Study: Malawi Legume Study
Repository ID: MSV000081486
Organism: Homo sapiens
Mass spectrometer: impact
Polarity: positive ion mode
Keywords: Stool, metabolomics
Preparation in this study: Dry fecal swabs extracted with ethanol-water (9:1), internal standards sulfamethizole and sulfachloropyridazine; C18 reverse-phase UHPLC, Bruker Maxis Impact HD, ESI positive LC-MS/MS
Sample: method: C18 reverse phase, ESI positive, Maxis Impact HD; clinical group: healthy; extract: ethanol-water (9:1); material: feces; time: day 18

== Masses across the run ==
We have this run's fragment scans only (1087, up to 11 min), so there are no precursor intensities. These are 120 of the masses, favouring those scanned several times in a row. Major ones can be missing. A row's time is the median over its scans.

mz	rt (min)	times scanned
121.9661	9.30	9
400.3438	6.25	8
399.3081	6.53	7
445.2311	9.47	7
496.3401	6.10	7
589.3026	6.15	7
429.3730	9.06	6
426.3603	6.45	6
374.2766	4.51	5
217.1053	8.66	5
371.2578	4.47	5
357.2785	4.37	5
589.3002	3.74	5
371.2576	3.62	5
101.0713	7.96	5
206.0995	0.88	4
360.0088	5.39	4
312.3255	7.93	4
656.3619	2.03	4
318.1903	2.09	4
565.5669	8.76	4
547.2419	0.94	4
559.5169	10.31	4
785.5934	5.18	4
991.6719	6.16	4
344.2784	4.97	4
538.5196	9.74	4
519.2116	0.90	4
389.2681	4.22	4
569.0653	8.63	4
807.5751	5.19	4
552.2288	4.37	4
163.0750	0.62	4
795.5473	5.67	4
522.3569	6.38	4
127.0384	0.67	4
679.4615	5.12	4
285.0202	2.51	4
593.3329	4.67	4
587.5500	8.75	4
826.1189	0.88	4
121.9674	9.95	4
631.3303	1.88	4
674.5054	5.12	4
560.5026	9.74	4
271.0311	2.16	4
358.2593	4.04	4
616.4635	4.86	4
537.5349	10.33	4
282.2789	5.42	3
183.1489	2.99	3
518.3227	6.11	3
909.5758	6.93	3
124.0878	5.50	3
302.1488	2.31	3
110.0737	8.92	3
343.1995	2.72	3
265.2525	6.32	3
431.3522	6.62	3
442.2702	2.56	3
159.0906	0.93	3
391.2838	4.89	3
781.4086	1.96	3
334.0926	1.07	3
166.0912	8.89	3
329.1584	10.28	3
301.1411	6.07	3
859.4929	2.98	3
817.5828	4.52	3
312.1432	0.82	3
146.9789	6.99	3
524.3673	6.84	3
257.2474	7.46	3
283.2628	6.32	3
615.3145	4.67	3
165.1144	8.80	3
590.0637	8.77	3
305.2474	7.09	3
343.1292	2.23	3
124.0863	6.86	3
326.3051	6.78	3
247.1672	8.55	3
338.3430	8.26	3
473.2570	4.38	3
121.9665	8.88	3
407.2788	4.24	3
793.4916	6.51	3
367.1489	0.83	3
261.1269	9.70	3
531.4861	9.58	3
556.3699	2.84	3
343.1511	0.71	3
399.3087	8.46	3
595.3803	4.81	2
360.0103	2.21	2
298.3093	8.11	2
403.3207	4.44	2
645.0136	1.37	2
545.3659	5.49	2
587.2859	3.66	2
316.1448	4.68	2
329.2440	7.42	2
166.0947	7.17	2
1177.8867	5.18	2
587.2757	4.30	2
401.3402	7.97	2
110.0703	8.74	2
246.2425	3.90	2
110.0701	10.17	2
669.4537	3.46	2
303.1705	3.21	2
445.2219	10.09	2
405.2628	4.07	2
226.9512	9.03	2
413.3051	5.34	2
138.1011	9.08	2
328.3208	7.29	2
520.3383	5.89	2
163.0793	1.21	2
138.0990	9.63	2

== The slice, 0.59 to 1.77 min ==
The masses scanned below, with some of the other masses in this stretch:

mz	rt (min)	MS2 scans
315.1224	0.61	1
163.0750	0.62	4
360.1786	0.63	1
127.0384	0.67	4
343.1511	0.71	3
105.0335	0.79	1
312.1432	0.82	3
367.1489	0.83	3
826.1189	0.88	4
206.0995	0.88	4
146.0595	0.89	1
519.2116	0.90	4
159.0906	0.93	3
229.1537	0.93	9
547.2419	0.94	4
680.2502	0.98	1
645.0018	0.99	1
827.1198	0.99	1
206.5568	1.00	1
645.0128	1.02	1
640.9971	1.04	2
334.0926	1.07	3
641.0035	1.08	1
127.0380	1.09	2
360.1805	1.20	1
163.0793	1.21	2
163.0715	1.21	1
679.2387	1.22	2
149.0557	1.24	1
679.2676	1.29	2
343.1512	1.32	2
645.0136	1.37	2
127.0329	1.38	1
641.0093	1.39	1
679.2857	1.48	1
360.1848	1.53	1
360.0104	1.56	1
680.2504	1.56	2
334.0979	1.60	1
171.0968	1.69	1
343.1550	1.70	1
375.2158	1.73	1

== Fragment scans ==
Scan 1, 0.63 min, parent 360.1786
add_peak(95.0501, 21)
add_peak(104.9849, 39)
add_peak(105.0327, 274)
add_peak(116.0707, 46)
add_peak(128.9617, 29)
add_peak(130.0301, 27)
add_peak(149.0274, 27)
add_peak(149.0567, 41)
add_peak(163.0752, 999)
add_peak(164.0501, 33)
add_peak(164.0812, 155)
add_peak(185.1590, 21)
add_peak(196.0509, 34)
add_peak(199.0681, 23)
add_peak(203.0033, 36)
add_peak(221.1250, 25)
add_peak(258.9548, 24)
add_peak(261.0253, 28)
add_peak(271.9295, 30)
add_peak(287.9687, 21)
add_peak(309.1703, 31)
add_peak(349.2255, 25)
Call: The ion is C20H26NO5+. A better scan would help confirm this.
Assigned peaks: m/z 105.0327 C7H5O+ | m/z 116.0707 C5H10NO2+ | m/z 163.0752 C10H11O2+

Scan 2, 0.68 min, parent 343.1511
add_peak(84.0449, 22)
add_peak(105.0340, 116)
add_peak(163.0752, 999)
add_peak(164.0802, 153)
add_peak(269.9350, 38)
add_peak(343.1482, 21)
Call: Formula: undetermined. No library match.

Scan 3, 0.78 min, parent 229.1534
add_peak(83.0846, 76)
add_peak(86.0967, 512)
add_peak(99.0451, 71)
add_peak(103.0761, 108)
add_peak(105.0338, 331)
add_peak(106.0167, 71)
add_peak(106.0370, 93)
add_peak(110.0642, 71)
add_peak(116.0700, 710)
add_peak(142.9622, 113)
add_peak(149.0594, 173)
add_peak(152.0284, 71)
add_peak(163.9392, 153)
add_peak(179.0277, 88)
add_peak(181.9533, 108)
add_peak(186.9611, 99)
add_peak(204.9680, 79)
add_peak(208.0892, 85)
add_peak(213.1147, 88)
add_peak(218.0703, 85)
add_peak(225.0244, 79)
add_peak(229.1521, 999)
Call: Fragments with one fitting formula: 116.0700 C5H10NO2+, 103.0761 C5H11O2+, 86.0967 C5H12N+. Tentative formulas, best first: C11H21N2O3+ 0.09. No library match.

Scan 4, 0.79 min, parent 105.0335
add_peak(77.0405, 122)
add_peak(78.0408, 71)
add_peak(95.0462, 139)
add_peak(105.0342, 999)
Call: Best ion formula, uncertain: C7H5O+. A better scan would help confirm this.

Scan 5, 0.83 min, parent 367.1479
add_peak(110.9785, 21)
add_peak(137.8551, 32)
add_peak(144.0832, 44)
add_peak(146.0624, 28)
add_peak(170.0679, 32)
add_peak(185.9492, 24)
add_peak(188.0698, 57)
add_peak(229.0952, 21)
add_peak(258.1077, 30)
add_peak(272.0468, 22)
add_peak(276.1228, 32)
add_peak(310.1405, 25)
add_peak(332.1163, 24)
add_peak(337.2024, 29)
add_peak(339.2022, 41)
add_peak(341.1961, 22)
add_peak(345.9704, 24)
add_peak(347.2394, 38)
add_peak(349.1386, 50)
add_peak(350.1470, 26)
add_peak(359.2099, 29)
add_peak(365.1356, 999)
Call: The ion is C17H23N2O7+. A better scan would help confirm this.

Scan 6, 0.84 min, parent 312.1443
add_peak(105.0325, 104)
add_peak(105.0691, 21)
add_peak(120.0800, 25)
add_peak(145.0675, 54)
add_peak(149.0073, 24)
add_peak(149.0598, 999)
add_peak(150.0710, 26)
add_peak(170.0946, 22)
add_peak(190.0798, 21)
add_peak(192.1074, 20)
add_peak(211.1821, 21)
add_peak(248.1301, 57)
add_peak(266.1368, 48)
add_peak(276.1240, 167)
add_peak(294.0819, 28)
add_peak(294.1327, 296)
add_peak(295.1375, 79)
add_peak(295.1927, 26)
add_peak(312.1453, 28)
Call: C15H22NO6+; most likely C15H21NO6 as [M+H]+. No structure assigned.
Assigned peaks: m/z 149.0598 C9H9O2+ | m/z 276.1240 C15H18NO4+ | m/z 294.1327 C15H20NO5+ | m/z 312.1453 C15H22NO6+ (precursor)
Ranked candidates for C15H21NO6 [M+H]+: Cc1ccc(C)c(C(=O)NC2COC(O)C(O)C2(C)O)c1O (0.19) | O=C(OCCN1CC(O)C(O)C(O)C1CO)c1ccccc1 (in silico) (0.16) | something else (0.65)

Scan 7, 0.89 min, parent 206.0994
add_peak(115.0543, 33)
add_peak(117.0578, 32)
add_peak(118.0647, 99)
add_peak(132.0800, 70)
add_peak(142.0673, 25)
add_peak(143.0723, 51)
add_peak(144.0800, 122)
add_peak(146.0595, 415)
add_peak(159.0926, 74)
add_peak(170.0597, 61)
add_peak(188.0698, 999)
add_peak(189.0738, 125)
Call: Fragments with one fitting formula: 144.0800 C10H10N+, 132.0800 C9H10N+, 118.0647 C8H8N+. Formula: undetermined. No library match.

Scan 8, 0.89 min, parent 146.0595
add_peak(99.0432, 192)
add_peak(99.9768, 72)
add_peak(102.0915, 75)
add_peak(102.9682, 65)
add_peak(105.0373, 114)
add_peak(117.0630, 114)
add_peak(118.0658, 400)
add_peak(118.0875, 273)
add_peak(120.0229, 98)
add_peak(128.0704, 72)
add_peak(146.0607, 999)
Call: Best ion formula, uncertain: C9H8NO+.

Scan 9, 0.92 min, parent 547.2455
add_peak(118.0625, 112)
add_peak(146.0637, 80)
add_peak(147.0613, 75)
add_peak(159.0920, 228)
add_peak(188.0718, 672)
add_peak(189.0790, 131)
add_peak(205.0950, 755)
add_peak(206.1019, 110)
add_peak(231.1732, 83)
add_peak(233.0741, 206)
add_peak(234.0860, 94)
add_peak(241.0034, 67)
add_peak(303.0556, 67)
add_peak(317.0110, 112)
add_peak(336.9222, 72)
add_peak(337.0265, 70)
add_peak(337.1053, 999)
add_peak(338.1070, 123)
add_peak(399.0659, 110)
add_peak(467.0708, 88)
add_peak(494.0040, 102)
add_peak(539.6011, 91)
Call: Fragments with one fitting formula: 159.0920 C10H11N2+. Formula: undetermined. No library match.

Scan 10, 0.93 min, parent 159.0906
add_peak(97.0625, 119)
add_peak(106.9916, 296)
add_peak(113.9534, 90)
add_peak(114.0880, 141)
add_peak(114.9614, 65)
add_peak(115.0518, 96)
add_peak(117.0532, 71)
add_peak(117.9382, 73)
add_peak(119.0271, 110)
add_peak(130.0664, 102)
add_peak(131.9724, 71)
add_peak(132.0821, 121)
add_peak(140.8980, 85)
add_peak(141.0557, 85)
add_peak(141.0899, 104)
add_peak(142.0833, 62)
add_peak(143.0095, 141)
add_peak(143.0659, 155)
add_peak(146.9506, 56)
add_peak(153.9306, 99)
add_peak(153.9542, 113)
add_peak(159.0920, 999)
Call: The ion is C10H11N2+. A better scan would help confirm this.

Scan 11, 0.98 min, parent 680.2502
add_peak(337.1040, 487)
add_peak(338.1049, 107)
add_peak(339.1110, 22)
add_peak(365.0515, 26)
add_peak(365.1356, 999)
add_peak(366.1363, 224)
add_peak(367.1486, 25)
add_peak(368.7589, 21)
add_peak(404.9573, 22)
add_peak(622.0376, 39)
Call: Tentative formulas, best first: C27H42N3O17+ 0.09. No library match.

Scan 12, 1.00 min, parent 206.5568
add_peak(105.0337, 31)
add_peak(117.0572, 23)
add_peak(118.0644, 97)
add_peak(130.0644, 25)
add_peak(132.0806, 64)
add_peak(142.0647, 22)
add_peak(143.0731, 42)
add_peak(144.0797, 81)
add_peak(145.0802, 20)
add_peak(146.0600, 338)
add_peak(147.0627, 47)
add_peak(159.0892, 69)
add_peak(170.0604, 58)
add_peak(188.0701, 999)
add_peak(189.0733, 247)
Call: Formula: undetermined. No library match.

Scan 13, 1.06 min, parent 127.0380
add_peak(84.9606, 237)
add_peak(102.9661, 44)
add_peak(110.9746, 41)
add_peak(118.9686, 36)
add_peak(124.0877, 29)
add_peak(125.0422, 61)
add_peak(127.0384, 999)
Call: Reads as inorganic or metal-containing ion. A better scan would help confirm this.

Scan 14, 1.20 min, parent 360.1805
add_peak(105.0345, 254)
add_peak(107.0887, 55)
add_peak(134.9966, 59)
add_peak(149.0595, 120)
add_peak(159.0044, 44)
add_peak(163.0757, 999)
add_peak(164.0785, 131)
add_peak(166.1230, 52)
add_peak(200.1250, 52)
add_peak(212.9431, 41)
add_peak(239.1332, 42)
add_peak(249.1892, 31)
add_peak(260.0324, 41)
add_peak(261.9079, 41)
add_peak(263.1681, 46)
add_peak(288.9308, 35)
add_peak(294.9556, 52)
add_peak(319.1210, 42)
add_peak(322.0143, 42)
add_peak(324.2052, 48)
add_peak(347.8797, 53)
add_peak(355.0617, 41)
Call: [M+NH4]+ of C20H22O5; best candidate, uncertain: Di(propylene glycol) dibenzoate, CC(COCC(C)OC(=O)c1ccccc1)OC(=O)c1ccccc1. A better scan would help confirm this.
Assigned peaks: m/z 105.0345 C7H5O+ | m/z 149.0595 C9H9O2+ | m/z 163.0757 C10H11O2+ | m/z 166.1230 C10H16NO+
Ranked candidates for C20H22O5 [M+NH4]+: Di(propylene glycol) dibenzoate, CC(COCC(C)OC(=O)c1ccccc1)OC(=O)c1ccccc1 (0.56) | 2-(2-benzoyloxypropoxy)propyl benzoate, CC(COC(=O)c1ccccc1)OCC(C)OC(=O)c1ccccc1 (0.10) | 2-(1-benzoyloxypropan-2-yloxy)propyl benzoate, CC(COC(=O)c1ccccc1)OC(C)COC(=O)c1ccccc1 (0.05) | 3-(3-benzoyloxypropoxy)propyl benzoate, O=C(OCCCOCCCOC(=O)c1ccccc1)c1ccccc1 (0.04) | something else (0.25)

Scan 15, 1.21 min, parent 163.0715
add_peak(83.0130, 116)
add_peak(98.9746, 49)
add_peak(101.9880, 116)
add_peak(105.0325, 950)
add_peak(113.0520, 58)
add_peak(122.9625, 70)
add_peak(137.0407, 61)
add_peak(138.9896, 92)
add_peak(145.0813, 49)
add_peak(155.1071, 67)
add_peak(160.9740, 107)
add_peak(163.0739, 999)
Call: Fragments with one fitting formula: 83.0130 C4H3O2+. Formula: undetermined. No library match.

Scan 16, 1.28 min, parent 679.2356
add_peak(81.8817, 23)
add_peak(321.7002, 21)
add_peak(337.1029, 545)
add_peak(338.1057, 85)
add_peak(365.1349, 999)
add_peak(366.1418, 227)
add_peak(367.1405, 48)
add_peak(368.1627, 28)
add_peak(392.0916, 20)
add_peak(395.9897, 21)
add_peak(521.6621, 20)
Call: Tentative formulas, best first: C34H40NaO13+ 0.28. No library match.

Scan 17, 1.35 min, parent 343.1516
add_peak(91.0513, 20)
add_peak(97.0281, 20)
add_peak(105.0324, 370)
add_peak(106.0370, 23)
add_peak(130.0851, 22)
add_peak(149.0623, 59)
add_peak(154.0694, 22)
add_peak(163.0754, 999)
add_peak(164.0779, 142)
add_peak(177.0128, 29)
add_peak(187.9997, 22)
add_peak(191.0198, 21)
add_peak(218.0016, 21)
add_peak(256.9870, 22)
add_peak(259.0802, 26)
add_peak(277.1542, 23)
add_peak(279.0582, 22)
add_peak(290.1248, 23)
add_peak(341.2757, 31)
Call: [M+H]+ of C20H22O5; a weak lead is Di(propylene glycol) dibenzoate, CC(COCC(C)OC(=O)c1ccccc1)OC(=O)c1ccccc1 or something close to it. A better scan would help confirm this.
Assigned peaks: m/z 163.0754 C10H11O2+
Ranked candidates for C20H22O5 [M+H]+: Di(propylene glycol) dibenzoate, CC(COCC(C)OC(=O)c1ccccc1)OC(=O)c1ccccc1 (0.41) | 3-(3-benzoyloxypropoxy)propyl benzoate, O=C(OCCCOCCCOC(=O)c1ccccc1)c1ccccc1 (0.10) | 2-(2-benzoyloxypropoxy)propyl benzoate, CC(COC(=O)c1ccccc1)OCC(C)OC(=O)c1ccccc1 (0.09) | something else (0.40)

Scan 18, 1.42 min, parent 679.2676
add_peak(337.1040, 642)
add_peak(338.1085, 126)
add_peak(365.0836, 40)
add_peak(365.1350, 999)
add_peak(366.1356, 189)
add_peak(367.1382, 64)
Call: Tentative formulas, best first: C27H43N4O16+ 0.13. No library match.

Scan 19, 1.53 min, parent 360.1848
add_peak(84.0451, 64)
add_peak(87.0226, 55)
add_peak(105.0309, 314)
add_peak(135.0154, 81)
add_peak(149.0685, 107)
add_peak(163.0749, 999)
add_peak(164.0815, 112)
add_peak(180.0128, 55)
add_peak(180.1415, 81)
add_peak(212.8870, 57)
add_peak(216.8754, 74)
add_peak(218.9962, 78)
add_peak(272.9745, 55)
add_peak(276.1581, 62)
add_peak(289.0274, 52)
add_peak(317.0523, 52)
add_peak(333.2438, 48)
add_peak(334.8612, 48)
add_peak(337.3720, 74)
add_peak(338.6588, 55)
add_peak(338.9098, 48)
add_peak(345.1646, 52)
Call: Best ion formula, uncertain: C17H30NO5S+. A better scan would help confirm this.
Assigned peaks: m/z 84.0451 C4H6NO+ | m/z 163.0749 C10H11O2+

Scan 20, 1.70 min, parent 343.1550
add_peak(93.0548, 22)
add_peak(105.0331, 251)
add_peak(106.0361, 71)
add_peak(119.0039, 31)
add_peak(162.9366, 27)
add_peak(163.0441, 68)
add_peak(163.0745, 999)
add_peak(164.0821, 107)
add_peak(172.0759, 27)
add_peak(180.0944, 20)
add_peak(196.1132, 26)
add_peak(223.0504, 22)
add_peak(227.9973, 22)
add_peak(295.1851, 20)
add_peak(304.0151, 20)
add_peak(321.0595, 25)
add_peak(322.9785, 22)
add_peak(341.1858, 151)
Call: [M+H]+ of C20H22O5; probably Di(propylene glycol) dibenzoate, CC(COCC(C)OC(=O)c1ccccc1)OC(=O)c1ccccc1 or a near isomer. A better scan would help confirm this.
Assigned peaks: m/z 105.0331 C7H5O+ | m/z 163.0745 C10H11O2+
Ranked candidates for C20H22O5 [M+H]+: Di(propylene glycol) dibenzoate, CC(COCC(C)OC(=O)c1ccccc1)OC(=O)c1ccccc1 (0.35) | 2-(2-benzoyloxypropoxy)propyl benzoate, CC(COC(=O)c1ccccc1)OCC(C)OC(=O)c1ccccc1 (0.08) | 3-(3-benzoyloxypropoxy)propyl benzoate, O=C(OCCCOCCCOC(=O)c1ccccc1)c1ccccc1 (0.07) | 2-(1-benzoyloxypropan-2-yloxy)propyl benzoate, CC(COC(=O)c1ccccc1)OC(C)COC(=O)c1ccccc1 (0.06) | something else (0.44)

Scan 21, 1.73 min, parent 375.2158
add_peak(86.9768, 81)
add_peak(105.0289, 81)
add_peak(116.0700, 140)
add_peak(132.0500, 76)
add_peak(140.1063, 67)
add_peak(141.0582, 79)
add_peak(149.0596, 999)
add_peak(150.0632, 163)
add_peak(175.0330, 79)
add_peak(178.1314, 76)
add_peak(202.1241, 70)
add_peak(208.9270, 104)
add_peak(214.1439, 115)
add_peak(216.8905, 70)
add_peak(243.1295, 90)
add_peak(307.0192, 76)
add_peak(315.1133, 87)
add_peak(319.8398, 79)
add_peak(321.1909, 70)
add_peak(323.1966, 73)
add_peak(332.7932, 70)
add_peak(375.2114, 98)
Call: Best ion formula, uncertain: C22H31O5+.
Assigned peaks: m/z 149.0596 C9H9O2+

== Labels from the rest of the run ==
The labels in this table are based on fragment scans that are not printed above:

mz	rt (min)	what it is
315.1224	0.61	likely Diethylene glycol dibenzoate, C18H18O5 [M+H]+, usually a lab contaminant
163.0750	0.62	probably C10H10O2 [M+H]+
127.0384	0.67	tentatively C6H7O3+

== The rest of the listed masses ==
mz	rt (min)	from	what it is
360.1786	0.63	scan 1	probably C20H26NO5+
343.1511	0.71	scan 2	unlabelled
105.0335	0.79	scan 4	tentatively C7H5O+
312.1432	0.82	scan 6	probably C15H21NO6 [M+H]+
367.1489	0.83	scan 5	probably C17H23N2O7+
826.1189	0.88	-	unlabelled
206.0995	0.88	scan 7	unlabelled
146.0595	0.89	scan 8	tentatively C9H8NO+
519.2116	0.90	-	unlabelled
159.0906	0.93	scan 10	probably C10H11N2+
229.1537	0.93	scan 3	unlabelled
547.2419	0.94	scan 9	unlabelled
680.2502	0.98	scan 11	unlabelled
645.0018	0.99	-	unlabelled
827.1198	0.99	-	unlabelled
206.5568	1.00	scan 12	unlabelled
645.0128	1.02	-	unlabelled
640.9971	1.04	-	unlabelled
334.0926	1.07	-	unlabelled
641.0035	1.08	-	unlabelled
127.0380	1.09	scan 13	probably an inorganic or metal-containing ion
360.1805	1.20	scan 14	tentatively Di(propylene glycol) dibenzoate, C20H22O5 [M+NH4]+, usually a lab contaminant
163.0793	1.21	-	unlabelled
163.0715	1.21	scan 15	unlabelled
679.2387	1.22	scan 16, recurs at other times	unlabelled (perhaps background, or a peak's tail)
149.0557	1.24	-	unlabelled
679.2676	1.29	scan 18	unlabelled
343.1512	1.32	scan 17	tentatively Di(propylene glycol) dibenzoate or an isomer, C20H22O5 [M+H]+, usually a lab contaminant
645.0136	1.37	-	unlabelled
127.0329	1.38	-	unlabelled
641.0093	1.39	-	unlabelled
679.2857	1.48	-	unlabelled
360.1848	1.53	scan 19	tentatively C17H30NO5S+
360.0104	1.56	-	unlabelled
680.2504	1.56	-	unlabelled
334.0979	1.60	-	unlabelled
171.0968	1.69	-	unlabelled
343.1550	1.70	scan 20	likely Di(propylene glycol) dibenzoate or an isomer, C20H22O5 [M+H]+, usually a lab contaminant
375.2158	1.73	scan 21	tentatively C22H31O5+